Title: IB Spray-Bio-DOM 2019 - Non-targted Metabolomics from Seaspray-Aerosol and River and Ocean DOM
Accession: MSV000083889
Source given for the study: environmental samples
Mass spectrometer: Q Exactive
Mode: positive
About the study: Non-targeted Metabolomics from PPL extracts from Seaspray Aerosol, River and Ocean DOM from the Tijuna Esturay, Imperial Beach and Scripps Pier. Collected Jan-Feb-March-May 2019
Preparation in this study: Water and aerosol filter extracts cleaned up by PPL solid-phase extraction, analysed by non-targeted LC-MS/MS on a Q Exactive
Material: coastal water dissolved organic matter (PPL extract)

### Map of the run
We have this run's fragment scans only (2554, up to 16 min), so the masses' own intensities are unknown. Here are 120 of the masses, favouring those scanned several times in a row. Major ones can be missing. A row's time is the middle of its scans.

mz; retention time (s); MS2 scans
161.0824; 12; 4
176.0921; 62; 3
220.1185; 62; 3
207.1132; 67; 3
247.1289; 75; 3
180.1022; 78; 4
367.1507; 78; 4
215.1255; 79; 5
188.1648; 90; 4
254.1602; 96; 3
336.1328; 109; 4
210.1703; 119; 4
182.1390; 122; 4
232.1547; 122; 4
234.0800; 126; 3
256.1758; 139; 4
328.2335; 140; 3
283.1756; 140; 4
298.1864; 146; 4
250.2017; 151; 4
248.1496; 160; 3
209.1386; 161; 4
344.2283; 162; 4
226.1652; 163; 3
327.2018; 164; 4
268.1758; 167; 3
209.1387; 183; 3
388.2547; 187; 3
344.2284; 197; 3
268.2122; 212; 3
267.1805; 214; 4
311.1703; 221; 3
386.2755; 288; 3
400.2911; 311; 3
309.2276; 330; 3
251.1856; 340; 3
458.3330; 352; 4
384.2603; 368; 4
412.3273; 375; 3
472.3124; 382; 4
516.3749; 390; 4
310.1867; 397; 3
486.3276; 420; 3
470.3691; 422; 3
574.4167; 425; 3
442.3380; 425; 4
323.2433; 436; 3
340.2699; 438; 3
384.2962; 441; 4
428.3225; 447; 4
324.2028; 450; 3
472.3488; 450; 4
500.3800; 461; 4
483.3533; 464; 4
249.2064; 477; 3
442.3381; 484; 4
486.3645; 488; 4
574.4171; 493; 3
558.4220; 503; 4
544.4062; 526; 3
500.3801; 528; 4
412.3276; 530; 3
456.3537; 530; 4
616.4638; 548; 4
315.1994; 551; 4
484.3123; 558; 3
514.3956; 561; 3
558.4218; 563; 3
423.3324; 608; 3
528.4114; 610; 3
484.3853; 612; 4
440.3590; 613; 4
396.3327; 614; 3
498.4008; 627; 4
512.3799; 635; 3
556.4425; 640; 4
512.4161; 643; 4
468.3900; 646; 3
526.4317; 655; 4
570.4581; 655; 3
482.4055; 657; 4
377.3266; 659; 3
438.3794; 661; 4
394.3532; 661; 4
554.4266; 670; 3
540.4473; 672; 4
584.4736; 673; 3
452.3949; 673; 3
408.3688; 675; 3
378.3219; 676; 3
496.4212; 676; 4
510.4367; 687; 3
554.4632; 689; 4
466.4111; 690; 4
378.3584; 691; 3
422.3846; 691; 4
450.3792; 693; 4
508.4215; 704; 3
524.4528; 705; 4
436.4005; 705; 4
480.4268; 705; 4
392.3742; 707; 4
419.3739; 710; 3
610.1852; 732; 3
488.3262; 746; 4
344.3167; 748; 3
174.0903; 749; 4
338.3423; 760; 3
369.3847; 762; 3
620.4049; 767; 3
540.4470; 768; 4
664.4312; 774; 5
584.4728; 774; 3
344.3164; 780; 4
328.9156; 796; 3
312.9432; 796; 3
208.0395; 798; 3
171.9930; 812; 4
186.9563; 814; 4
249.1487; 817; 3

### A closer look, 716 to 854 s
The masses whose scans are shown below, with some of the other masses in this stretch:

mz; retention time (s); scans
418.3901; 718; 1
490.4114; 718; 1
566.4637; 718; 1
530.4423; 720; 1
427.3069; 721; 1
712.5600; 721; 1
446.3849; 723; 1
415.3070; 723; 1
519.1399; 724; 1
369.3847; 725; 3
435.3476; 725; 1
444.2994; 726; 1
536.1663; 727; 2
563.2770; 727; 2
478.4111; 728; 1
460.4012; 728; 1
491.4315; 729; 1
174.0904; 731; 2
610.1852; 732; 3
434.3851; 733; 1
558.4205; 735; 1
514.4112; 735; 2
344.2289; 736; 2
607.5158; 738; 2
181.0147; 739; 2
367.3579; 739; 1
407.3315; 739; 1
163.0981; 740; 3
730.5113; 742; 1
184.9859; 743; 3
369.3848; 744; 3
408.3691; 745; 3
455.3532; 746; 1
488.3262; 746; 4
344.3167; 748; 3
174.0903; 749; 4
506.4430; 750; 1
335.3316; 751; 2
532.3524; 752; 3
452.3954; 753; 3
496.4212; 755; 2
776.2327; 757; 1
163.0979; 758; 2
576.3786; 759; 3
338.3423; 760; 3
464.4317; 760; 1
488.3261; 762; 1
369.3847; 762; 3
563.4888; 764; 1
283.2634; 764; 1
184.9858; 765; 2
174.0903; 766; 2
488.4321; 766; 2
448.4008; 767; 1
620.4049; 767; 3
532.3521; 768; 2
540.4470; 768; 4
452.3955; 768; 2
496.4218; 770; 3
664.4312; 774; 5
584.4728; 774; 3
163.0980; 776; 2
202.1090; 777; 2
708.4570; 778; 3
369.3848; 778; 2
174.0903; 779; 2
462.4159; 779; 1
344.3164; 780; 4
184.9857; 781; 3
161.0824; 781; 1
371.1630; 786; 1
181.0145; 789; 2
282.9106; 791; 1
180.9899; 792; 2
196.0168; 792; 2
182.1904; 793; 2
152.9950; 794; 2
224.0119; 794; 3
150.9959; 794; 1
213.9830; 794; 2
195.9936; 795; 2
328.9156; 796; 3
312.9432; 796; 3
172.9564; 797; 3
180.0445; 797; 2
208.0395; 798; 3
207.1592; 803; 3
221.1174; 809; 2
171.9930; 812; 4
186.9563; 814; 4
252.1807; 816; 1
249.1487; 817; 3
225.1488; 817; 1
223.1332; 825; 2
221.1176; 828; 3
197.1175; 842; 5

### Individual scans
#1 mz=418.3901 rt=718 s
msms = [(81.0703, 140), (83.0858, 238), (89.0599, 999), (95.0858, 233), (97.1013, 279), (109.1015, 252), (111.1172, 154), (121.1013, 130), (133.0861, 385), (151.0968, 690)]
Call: C24H52NO4+; most likely C24H48O4 as [M+NH4]+. No structure assigned. (p = 0.93). Likely class: Organooxygen compounds.
Structure candidates for C24H48O4 [M+NH4]+, most likely first:
- 2-[2-[2-[(Z)-octadec-9-enoxy]ethoxy]ethoxy]ethanol, CCCCCCCCC=CCCCCCCCCOCCOCCOCCO 0.44
- other 0.56
Assigned peaks:
- m/z 151.0968 C6H15O4+
- m/z 121.1013 C9H13+
- m/z 111.1172 C8H15+
- m/z 109.1015 C8H13+
- m/z 97.1013 C7H13+
- m/z 95.0858 C7H11+
- m/z 83.0858 C6H11+
- m/z 81.0703 C6H9+

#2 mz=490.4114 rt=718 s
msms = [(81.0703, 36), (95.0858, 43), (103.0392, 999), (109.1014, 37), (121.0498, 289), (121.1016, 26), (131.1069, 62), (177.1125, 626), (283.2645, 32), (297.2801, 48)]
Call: Best ion formula, uncertain: C27H56NO6+. (p = 0.53).
Assigned peaks:
- m/z 297.2801 C19H37O2+
- m/z 131.1069 C7H15O2+
- m/z 121.0498 C4H9O4+
- m/z 103.0392 C4H7O3+
- m/z 95.0858 C7H11+

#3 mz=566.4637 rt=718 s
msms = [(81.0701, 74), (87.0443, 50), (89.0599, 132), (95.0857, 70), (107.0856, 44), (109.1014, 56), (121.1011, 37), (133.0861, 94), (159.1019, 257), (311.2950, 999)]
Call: C30H64NO8+; most likely C30H60O8 as [M+NH4]+. No structure assigned. (p = 0.90).
Structure candidates for C30H60O8 [M+NH4]+, most likely first:
- CCCCCCCCCCCCCCCCCC(=O)OCCOCCOCCOCCOCCOCCO 0.25
- CCCCCCCCCCCCCCCCC(CCOCCOCCOCCOCCOCCO)C(=O)O 0.05
- other 0.70
Assigned peaks:
- m/z 311.2950 C20H39O2+
- m/z 159.1019 C8H15O3+
- m/z 109.1014 C8H13+
- m/z 107.0856 C8H11+
- m/z 95.0857 C7H11+
- m/z 87.0443 C4H7O2+
- m/z 81.0701 C6H9+

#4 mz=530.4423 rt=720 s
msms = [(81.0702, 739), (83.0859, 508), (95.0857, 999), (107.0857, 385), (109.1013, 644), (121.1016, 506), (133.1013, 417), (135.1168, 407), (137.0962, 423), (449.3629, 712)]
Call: C30H60NO6+; most likely C30H56O6 as [M+NH4]+. No structure assigned. (p = 0.98).
Assigned peaks:
- m/z 449.3629 C28H49O4+
- m/z 137.0962 C9H13O+
- m/z 135.1168 C10H15+
- m/z 121.1016 C9H13+
- m/z 109.1013 C8H13+
- m/z 107.0857 C8H11+
- m/z 95.0857 C7H11+
- m/z 83.0859 C6H11+
- m/z 81.0702 C6H9+

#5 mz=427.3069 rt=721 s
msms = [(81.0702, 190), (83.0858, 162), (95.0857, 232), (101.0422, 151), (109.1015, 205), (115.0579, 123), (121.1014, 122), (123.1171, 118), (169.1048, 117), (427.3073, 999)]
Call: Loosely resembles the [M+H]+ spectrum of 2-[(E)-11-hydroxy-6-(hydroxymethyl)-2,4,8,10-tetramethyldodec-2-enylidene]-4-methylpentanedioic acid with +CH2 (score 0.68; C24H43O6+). Candidate ion formulas, none certain: C25H47OS2+, score 0.54; C24H43O6+, score 0.38; C25H39N4O2+, score 0.08. If C25H47OS2+: assigned product ions: 169.1048 C10H17S+, 123.1171 C9H15+, 121.1014 C9H13+, 115.0579 C6H11S+, 109.1015 C8H13+, 101.0422 C5H9S+, 95.0857 C7H11+, 83.0858 C6H11+, 81.0702 C6H9+.

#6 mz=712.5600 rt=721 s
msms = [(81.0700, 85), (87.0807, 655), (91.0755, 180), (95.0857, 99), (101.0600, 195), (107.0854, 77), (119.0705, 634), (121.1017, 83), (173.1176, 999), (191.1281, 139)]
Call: By mass alone: 173.1176 C9H17O3+, 121.1017 C9H13+, 119.0705 C5H11O3+, 107.0854 C8H11+, 101.0600 C5H9O2+, 95.0857 C7H11+, 91.0755 C4H11O2+, 87.0807 C5H11O+, 81.0700 C6H9+.

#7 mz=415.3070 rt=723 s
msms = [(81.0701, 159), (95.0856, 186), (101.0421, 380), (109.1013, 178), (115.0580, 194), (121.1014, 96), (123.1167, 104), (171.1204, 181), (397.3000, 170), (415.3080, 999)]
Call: Candidate ion formulas, none certain: C24H47OS2+, score 0.22. By mass alone: 123.1167 C9H15+, 121.1014 C9H13+, 109.1013 C8H13+, 95.0856 C7H11+, 81.0701 C6H9+.

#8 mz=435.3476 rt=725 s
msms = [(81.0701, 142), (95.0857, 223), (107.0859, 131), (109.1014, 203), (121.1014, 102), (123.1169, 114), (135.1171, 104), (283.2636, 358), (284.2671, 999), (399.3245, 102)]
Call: The ion is C27H47O4+. (p = 0.94).
Assigned peaks:
- m/z 283.2636 C18H35O2+
- m/z 135.1171 C10H15+
- m/z 123.1169 C9H15+
- m/z 121.1014 C9H13+
- m/z 109.1014 C8H13+
- m/z 107.0859 C8H11+
- m/z 95.0857 C7H11+
- m/z 81.0701 C6H9+

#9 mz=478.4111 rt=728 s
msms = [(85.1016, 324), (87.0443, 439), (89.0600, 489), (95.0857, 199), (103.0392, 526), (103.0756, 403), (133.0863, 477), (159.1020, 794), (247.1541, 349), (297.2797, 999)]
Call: C26H56NO6+; most likely C26H52O6 as [M+NH4]+. No structure assigned. (p = 0.94).
Assigned peaks:
- m/z 247.1541 C12H23O5+
- m/z 159.1020 C8H15O3+
- m/z 103.0756 C5H11O2+
- m/z 103.0392 C4H7O3+
- m/z 95.0857 C7H11+
- m/z 87.0443 C4H7O2+
- m/z 85.1016 C6H13+

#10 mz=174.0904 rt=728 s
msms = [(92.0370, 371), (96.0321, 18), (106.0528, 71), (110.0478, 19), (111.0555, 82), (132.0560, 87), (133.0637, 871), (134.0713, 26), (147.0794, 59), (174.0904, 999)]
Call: By mass alone: 132.0560 C7H6N3+.

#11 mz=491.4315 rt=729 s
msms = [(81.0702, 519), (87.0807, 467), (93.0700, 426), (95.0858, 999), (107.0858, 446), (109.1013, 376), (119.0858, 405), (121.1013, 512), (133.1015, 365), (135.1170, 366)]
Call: Candidate ion formulas, none certain: C28H59O6+, score 0.80. Top candidate: [M+H]+ of C28H58O6. If C28H59O6+: assigned product ions: 135.1170 C10H15+, 121.1013 C9H13+, 119.0858 C9H11+, 109.1013 C8H13+, 107.0858 C8H11+, 95.0858 C7H11+, 93.0700 C7H9+, 87.0807 C5H11O+, 81.0702 C6H9+.

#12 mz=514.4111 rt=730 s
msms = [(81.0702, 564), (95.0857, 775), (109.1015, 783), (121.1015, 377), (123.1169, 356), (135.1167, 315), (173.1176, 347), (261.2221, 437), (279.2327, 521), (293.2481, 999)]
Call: C29H56NO6+; most likely C29H52O6 as [M+NH4]+. No structure assigned. (p = 0.99). Likely class: Fatty Acyls.
Assigned peaks:
- m/z 293.2481 C19H33O2+
- m/z 279.2327 C18H31O2+
- m/z 261.2221 C18H29O+
- m/z 173.1176 C9H17O3+
- m/z 135.1167 C10H15+
- m/z 123.1169 C9H15+
- m/z 121.1015 C9H13+
- m/z 109.1015 C8H13+
- m/z 95.0857 C7H11+
- m/z 81.0702 C6H9+

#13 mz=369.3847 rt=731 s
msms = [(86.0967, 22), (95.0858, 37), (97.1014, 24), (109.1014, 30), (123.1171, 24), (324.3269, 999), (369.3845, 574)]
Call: Likely Stearamidopropyl dimethylamine, CCCCCCCCCCCCCCCCCC(=O)NCCCN(C)C or a close isomer (C23H48N2O, [M+H]+). (p = 0.81). Likely class: Fatty Acyls.
Assigned peaks:
- m/z 369.3845 C23H49N2O+ precursor
- m/z 324.3269 C21H42NO+ (loss of C2H7N)

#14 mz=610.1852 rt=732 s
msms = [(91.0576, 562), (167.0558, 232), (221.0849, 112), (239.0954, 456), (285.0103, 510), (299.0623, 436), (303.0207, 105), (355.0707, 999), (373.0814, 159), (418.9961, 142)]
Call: Reads as siloxane background ion. (p = 0.95)

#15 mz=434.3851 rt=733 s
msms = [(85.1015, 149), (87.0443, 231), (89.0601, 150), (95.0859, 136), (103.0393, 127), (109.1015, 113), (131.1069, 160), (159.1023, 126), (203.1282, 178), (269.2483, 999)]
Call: Best ion formula, uncertain: C24H52NO5+. (p = 0.89). Likely class: Organooxygen compounds. A better scan would help confirm this.
Assigned peaks:
- m/z 203.1282 C10H19O4+
- m/z 159.1023 C8H15O3+
- m/z 131.1069 C7H15O2+
- m/z 109.1015 C8H13+
- m/z 103.0393 C4H7O3+
- m/z 95.0859 C7H11+
- m/z 87.0443 C4H7O2+
- m/z 85.1015 C6H13+

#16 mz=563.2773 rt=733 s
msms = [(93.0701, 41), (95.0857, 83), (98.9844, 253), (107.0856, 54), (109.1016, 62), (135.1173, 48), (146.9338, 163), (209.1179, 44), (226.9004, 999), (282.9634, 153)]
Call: By mass alone: 109.1016 C8H13+, 107.0856 C8H11+, 95.0857 C7H11+.

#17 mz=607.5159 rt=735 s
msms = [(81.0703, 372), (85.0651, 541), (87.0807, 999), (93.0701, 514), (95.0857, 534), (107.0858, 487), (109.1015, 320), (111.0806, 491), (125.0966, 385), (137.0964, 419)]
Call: Candidate ion formulas, none certain: C34H71O8+, score 0.27; C35H67N4O4+, score 0.14. By mass alone: 137.0964 C9H13O+, 125.0966 C8H13O+, 111.0806 C7H11O+, 109.1015 C8H13+, 107.0858 C8H11+, 95.0857 C7H11+, 93.0701 C7H9+, 87.0807 C5H11O+, 85.0651 C5H9O+, 81.0703 C6H9+.

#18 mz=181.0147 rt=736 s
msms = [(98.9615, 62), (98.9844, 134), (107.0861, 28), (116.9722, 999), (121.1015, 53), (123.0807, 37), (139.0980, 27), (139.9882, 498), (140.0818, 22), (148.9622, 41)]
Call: Reads as inorganic or metal-containing ion. A better scan would help confirm this. (p = 0.78)

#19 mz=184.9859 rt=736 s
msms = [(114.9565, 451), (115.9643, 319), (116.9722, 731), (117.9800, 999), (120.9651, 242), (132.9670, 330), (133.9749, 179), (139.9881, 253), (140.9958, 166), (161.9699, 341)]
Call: Reads as inorganic or metal-containing ion. (p = 0.80)

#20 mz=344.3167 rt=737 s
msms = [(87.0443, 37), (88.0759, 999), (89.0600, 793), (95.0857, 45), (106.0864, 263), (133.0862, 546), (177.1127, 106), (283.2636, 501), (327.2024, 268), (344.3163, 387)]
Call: C20H42NO3+; most likely C20H41NO3 as [M+H]+. No structure assigned. (p = 0.98). Likely class: Fatty Acyls.
Structure candidates for C20H41NO3 [M+H]+, most likely first:
- N,N-bis(2-hydroxyethyl)hexadecanamide, CCCCCCCCCCCCCCCC(=O)N(CCO)CCO 0.22
- 2-(2-hydroxyethylamino)ethyl hexadecanoate, CCCCCCCCCCCCCCCC(=O)OCCNCCO (in silico) 0.04
- other 0.74
Assigned peaks:
- m/z 344.3163 C20H42NO3+ precursor
- m/z 283.2636 C18H35O2+ (loss of C2H7NO)
- m/z 106.0864 C4H12NO2+
- m/z 95.0857 C7H11+
- m/z 88.0759 C4H10NO+

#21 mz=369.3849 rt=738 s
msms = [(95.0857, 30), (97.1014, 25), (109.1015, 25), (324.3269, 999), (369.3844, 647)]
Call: Likely Stearamidopropyl dimethylamine, CCCCCCCCCCCCCCCCCC(=O)NCCCN(C)C or a close isomer (C23H48N2O, [M+H]+). (p = 0.81). Likely class: Fatty Acyls.
Assigned peaks:
- m/z 369.3844 C23H49N2O+ precursor
- m/z 324.3269 C21H42NO+ (loss of C2H7N)

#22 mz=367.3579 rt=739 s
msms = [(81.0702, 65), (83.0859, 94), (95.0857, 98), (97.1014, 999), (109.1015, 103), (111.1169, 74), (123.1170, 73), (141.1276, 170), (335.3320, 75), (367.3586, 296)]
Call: C24H47O2+; most likely C24H46O2 as [M+H]+. No structure assigned. (p = 0.81).
Assigned peaks:
- m/z 367.3586 C24H47O2+ precursor
- m/z 335.3320 C23H43O+ (loss of CH4O)
- m/z 141.1276 C9H17O+
- m/z 123.1170 C9H15+
- m/z 111.1169 C8H15+
- m/z 109.1015 C8H13+
- m/z 97.1014 C7H13+
- m/z 95.0857 C7H11+
- m/z 83.0859 C6H11+
- m/z 81.0702 C6H9+

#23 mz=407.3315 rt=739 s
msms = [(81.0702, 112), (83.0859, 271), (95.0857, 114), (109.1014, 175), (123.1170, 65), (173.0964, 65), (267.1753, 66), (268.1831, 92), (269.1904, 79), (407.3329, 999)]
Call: The ion is C29H43O+. (p = 0.99). Likely class: Steroids and steroid derivatives.
Assigned peaks:
- m/z 407.3329 C29H43O+ precursor
- m/z 269.1904 C19H25O+
- m/z 268.1831 C19H24O+•
- m/z 267.1753 C19H23O+
- m/z 173.0964 C12H13O+
- m/z 123.1170 C9H15+
- m/z 109.1014 C8H13+
- m/z 95.0857 C7H11+
- m/z 83.0859 C6H11+
- m/z 81.0702 C6H9+

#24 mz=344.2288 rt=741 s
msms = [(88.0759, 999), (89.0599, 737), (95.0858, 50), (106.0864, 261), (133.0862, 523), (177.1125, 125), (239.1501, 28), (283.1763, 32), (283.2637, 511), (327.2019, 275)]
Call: The ion is C14H34NO8+. (p = 1.00). Likely class: Organooxygen compounds.
Assigned peaks:
- m/z 327.2019 C14H31O8+ (loss of NH3)
- m/z 177.1125 C8H17O4+
- m/z 95.0858 C7H11+
- m/z 89.0599 C4H9O2+

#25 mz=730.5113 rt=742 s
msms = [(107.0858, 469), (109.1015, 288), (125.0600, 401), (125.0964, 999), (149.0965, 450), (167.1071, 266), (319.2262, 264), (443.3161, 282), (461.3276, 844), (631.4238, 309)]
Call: C39H72NO11+; most likely C39H68O11 as [M+NH4]+. No structure assigned. (p = 0.95).
Assigned peaks:
- m/z 167.1071 C10H15O2+
- m/z 149.0965 C10H13O+
- m/z 125.0964 C8H13O+
- m/z 125.0600 C7H9O2+
- m/z 109.1015 C8H13+
- m/z 107.0858 C8H11+

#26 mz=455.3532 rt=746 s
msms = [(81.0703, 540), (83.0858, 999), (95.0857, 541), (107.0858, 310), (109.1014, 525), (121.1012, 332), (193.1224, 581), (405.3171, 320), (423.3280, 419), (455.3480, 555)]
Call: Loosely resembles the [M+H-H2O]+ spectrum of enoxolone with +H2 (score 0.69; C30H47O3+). Candidate ion formulas, none certain: C30H47O3+, score 0.55. If C30H47O3+: fragments: 193.1224 C12H17O2+, 121.1012 C9H13+, 109.1014 C8H13+, 107.0858 C8H11+, 95.0857 C7H11+, 83.0858 C6H11+, 81.0703 C6H9+. Mass differences fit CH4O to 423.3280.

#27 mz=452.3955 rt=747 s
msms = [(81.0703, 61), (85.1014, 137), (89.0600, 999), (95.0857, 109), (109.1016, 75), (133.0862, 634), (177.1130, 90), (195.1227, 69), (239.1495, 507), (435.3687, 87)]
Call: C24H54NO6+; most likely C24H50O6 as [M+NH4]+. No structure assigned. (p = 0.92). Likely class: Organooxygen compounds.
Structure candidates for C24H50O6 [M+NH4]+, most likely first:
- CCCCCCCCCCCCCCOCCOCCOCCOCCOCCO 0.53
- other 0.47
Assigned peaks:
- m/z 435.3687 C24H51O6+ (loss of NH3)
- m/z 239.1495 C10H23O6+
- m/z 195.1227 C8H19O5+
- m/z 109.1016 C8H13+
- m/z 95.0857 C7H11+
- m/z 85.1014 C6H13+
- m/z 81.0703 C6H9+

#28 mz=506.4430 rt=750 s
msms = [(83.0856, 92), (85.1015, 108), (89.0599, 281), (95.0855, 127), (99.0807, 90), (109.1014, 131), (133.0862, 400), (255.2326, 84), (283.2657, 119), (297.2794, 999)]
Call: Best ion formula, uncertain: C28H60NO6+. Some main peaks are unassigned, so the spectrum may be mixed.

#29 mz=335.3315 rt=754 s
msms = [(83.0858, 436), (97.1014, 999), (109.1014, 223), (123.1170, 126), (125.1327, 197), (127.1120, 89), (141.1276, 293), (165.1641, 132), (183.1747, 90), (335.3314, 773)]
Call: The ion is C23H43O+. (p = 0.91).
Assigned peaks:
- m/z 335.3314 C23H43O+ precursor
- m/z 183.1747 C12H23O+
- m/z 165.1641 C12H21+
- m/z 141.1276 C9H17O+
- m/z 127.1120 C8H15O+
- m/z 125.1327 C9H17+
- m/z 123.1170 C9H15+
- m/z 109.1014 C8H13+
- m/z 97.1014 C7H13+
- m/z 83.0858 C6H11+

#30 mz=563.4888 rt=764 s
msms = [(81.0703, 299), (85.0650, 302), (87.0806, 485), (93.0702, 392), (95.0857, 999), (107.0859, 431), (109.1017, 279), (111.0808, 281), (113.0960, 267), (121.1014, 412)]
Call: Candidate ion formulas, none certain: C32H67O7+, score 0.73. Top candidate: [M+H]+ of C32H66O7. If C32H67O7+: assigned product ions: 121.1014 C9H13+, 113.0960 C7H13O+, 111.0808 C7H11O+, 109.1017 C8H13+, 107.0859 C8H11+, 95.0857 C7H11+, 93.0702 C7H9+, 87.0806 C5H11O+, 85.0650 C5H9O+, 81.0703 C6H9+.

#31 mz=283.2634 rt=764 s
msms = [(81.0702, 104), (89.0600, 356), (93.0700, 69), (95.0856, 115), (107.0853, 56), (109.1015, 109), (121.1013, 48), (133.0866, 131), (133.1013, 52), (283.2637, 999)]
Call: The ion is C18H35O2+. (p = 0.90).
Assigned peaks:
- m/z 283.2637 C18H35O2+ precursor
- m/z 121.1013 C9H13+
- m/z 109.1015 C8H13+
- m/z 107.0853 C8H11+
- m/z 95.0856 C7H11+
- m/z 93.0700 C7H9+
- m/z 81.0702 C6H9+

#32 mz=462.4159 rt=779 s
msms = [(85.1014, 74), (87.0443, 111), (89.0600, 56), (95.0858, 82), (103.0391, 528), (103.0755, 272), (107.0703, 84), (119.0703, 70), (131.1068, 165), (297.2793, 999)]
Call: C26H56NO5+; most likely C26H52O5 as [M+NH4]+. No structure assigned. (p = 0.87).
Assigned peaks:
- m/z 131.1068 C7H15O2+
- m/z 119.0703 C5H11O3+
- m/z 107.0703 C4H11O3+
- m/z 103.0755 C5H11O2+
- m/z 103.0391 C4H7O3+
- m/z 95.0858 C7H11+
- m/z 87.0443 C4H7O2+
- m/z 85.1014 C6H13+

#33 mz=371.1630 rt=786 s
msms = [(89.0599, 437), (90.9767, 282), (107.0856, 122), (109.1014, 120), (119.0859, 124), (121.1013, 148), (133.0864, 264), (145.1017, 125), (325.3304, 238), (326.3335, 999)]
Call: By mass alone: 145.1017 C11H13+, 121.1013 C9H13+, 119.0859 C9H11+, 109.1014 C8H13+, 107.0856 C8H11+, 89.0599 C4H9O2+. Often a marker: 89.0599 (polyethylene glycol unit); isomers are possible.

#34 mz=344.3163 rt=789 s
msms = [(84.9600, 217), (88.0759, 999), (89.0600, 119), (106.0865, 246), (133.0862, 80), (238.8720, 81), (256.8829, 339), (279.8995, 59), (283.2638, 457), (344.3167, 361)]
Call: C20H42NO3+; most likely C20H41NO3 as [M+H]+. No structure assigned. (p = 0.95). Likely class: Fatty Acyls.
Structure candidates for C20H41NO3 [M+H]+, most likely first:
- N,N-bis(2-hydroxyethyl)hexadecanamide, CCCCCCCCCCCCCCCC(=O)N(CCO)CCO 0.21
- 2-(2-hydroxyethylamino)ethyl hexadecanoate, CCCCCCCCCCCCCCCC(=O)OCCNCCO (in silico) 0.04
- other 0.75
Assigned peaks:
- m/z 344.3167 C20H42NO3+ precursor
- m/z 283.2638 C18H35O2+ (loss of C2H7NO)
- m/z 106.0865 C4H12NO2+
- m/z 88.0759 C4H10NO+

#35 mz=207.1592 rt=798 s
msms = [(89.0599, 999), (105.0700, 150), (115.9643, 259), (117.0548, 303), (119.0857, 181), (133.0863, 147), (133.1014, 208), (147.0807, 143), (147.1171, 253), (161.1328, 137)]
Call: [M+H]+ of C10H22O4; best candidate, uncertain: Triethylene glycol monobutyl ether, CCCCOCCOCCOCCO. (p = 0.53). Likely class: Organooxygen compounds.
Structure candidates for C10H22O4 [M+H]+, most likely first:
- Triethylene glycol monobutyl ether, CCCCOCCOCCOCCO 0.53
- other 0.47
Assigned peaks:
- m/z 119.0857 C9H11+
- m/z 105.0700 C8H9+
- m/z 89.0599 C4H9O2+

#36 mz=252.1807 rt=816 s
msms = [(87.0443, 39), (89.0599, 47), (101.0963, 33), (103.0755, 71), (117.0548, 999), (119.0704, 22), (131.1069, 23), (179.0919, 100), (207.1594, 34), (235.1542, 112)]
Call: The ion is C11H26NO5+. (p = 1.00). Likely class: Carboxylic acids and derivatives.
Assigned peaks:
- m/z 235.1542 C11H23O5+ (loss of NH3)
- m/z 179.0919 C7H15O5+ (loss of C4H11N)
- m/z 117.0548 C5H9O3+
- m/z 103.0755 C5H11O2+
- m/z 89.0599 C4H9O2+

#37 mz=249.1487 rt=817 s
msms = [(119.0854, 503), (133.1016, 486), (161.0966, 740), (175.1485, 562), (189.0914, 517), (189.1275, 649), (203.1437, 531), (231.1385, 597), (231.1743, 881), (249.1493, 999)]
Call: C15H21O3+; most likely C15H20O3 as [M+H]+. No structure assigned. (p = 0.94). Likely class: Prenol lipids.
Assigned peaks:
- m/z 249.1493 C15H21O3+ precursor
- m/z 231.1385 C15H19O2+ (loss of H2O)
- m/z 203.1437 C14H19O+ (loss of CH2O2)
- m/z 189.1275 C13H17O+ (loss of C2H4O2)
- m/z 189.0914 C12H13O2+ (loss of C3H8O)
- m/z 175.1485 C13H19+ (loss of C2H2O3)
- m/z 161.0966 C11H13O+ (loss of C4H8O2)
- m/z 119.0854 C9H11+

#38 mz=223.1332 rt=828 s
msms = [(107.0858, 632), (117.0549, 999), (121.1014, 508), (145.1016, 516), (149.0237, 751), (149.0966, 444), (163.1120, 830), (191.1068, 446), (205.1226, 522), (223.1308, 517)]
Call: Mass differences fit H2O to 205.1226, CH4O to 191.1068, C2H4O2 to 163.1120. By mass alone: 163.1120 C11H15O+, 149.0966 C10H13O+, 145.1016 C11H13+, 121.1014 C9H13+, 117.0549 C5H9O3+, 107.0858 C8H11+.

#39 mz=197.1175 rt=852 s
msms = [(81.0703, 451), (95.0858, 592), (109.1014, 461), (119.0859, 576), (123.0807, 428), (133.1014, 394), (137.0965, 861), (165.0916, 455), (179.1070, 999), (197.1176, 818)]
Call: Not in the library, but it fragments like Methyl jasmonate (CCC=CCC1C(=O)CCC1CC(=O)OC) offset by -28.0313 = -C2H4. So [M+H]+ of C11H16O3. The scaffold is a hypothesis.
Assigned peaks:
- m/z 197.1176 C11H17O3+ precursor
- m/z 179.1070 C11H15O2+ (loss of H2O)
- m/z 165.0916 C10H13O2+ (loss of CH4O)
- m/z 137.0965 C9H13O+ (loss of C2H4O2)
- m/z 123.0807 C8H11O+ (loss of C3H6O2)
- m/z 119.0859 C9H11+ (loss of C2H6O3)
- m/z 109.1014 C8H13+ (loss of C3H4O3)
- m/z 95.0858 C7H11+
- m/z 81.0703 C6H9+

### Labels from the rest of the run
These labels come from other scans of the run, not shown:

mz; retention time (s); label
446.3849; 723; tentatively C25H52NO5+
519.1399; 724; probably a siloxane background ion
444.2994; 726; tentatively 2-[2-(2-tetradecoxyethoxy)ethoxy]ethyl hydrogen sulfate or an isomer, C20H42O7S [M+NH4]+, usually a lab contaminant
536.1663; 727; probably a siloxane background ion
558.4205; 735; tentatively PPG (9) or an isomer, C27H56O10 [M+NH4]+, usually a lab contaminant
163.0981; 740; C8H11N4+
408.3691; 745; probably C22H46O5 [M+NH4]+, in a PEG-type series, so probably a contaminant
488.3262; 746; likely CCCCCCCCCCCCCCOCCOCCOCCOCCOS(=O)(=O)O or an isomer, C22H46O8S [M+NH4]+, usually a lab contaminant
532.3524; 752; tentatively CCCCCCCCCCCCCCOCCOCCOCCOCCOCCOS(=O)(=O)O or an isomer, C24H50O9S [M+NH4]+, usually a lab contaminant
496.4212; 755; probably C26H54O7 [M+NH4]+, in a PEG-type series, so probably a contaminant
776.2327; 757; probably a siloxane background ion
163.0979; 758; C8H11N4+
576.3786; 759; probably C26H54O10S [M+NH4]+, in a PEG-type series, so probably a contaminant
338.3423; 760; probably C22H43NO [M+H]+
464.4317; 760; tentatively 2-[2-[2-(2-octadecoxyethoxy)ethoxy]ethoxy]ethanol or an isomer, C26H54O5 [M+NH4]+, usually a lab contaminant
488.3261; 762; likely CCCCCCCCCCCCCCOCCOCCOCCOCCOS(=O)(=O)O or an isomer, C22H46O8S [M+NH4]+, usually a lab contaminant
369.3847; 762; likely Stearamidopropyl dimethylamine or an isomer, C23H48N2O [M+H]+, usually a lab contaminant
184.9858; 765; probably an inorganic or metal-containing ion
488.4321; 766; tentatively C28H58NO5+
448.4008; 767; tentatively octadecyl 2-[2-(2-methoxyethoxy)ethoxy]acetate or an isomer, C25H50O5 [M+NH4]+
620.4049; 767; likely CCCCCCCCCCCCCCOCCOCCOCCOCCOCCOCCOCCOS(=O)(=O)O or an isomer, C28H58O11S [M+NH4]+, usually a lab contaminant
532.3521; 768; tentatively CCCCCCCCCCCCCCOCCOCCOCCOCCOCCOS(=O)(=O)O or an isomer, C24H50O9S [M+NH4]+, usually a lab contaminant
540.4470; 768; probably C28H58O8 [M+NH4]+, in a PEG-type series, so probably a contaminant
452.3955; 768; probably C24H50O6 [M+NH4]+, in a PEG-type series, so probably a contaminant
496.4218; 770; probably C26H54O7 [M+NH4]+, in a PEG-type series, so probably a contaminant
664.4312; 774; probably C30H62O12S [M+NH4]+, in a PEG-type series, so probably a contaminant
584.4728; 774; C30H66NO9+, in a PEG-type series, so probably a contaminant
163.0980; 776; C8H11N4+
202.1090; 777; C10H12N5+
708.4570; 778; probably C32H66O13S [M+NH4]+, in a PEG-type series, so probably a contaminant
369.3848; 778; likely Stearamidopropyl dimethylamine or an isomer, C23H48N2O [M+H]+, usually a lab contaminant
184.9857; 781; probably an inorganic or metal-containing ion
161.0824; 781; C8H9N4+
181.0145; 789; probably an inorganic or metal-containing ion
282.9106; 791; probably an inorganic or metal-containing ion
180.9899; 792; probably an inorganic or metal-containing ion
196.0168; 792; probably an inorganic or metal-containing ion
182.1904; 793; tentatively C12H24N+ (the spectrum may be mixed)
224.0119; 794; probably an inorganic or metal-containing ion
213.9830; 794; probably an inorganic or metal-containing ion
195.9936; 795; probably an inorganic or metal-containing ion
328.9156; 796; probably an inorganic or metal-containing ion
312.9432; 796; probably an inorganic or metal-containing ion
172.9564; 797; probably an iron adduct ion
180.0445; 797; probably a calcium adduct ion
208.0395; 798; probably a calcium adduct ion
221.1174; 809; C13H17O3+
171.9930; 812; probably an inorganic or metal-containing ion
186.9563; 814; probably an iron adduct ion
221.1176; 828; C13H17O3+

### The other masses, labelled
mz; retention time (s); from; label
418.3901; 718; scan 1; probably C24H48O4 [M+NH4]+
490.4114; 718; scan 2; tentatively C27H56NO6+
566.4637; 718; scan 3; probably C30H60O8 [M+NH4]+
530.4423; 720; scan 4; probably C30H56O6 [M+NH4]+
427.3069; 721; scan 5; unlabelled
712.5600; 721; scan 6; unlabelled
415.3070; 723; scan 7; unlabelled
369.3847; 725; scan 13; likely Stearamidopropyl dimethylamine or an isomer, C23H48N2O [M+H]+, usually a lab contaminant
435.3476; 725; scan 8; C27H47O4+
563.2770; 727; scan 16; unlabelled
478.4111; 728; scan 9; probably C26H52O6 [M+NH4]+
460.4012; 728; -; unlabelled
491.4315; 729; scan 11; unlabelled
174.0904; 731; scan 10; unlabelled
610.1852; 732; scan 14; probably a siloxane background ion
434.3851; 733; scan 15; tentatively C24H52NO5+
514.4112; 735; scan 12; probably C29H52O6 [M+NH4]+
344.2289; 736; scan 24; C14H34NO8+
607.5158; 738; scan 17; unlabelled
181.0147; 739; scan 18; probably an inorganic or metal-containing ion
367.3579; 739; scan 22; probably C24H46O2 [M+H]+
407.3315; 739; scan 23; C29H43O+
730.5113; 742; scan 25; probably C39H68O11 [M+NH4]+
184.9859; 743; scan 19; probably an inorganic or metal-containing ion
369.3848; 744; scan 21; likely Stearamidopropyl dimethylamine or an isomer, C23H48N2O [M+H]+, usually a lab contaminant
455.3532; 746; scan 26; unlabelled
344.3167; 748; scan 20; probably C20H41NO3 [M+H]+
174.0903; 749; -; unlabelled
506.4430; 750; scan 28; tentatively C28H60NO6+ (the spectrum may be mixed)
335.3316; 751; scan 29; C23H43O+
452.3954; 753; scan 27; probably C24H50O6 [M+NH4]+, in a PEG-type series, so probably a contaminant
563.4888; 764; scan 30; unlabelled
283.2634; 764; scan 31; C18H35O2+
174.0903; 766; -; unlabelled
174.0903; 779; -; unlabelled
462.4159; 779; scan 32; probably C26H52O5 [M+NH4]+
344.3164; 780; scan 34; probably C20H41NO3 [M+H]+
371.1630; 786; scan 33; unlabelled
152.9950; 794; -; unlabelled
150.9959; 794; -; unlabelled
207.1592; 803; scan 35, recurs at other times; tentatively Triethylene glycol monobutyl ether, C10H22O4 [M+H]+, usually a lab contaminant (perhaps background, or a peak's tail)
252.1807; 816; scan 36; C11H26NO5+
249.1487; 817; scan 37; probably C15H20O3 [M+H]+
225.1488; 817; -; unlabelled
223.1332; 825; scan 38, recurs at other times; unlabelled (perhaps background, or a peak's tail)
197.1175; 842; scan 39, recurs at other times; probably C11H16O3 [M+H]+ (perhaps background, or a peak's tail)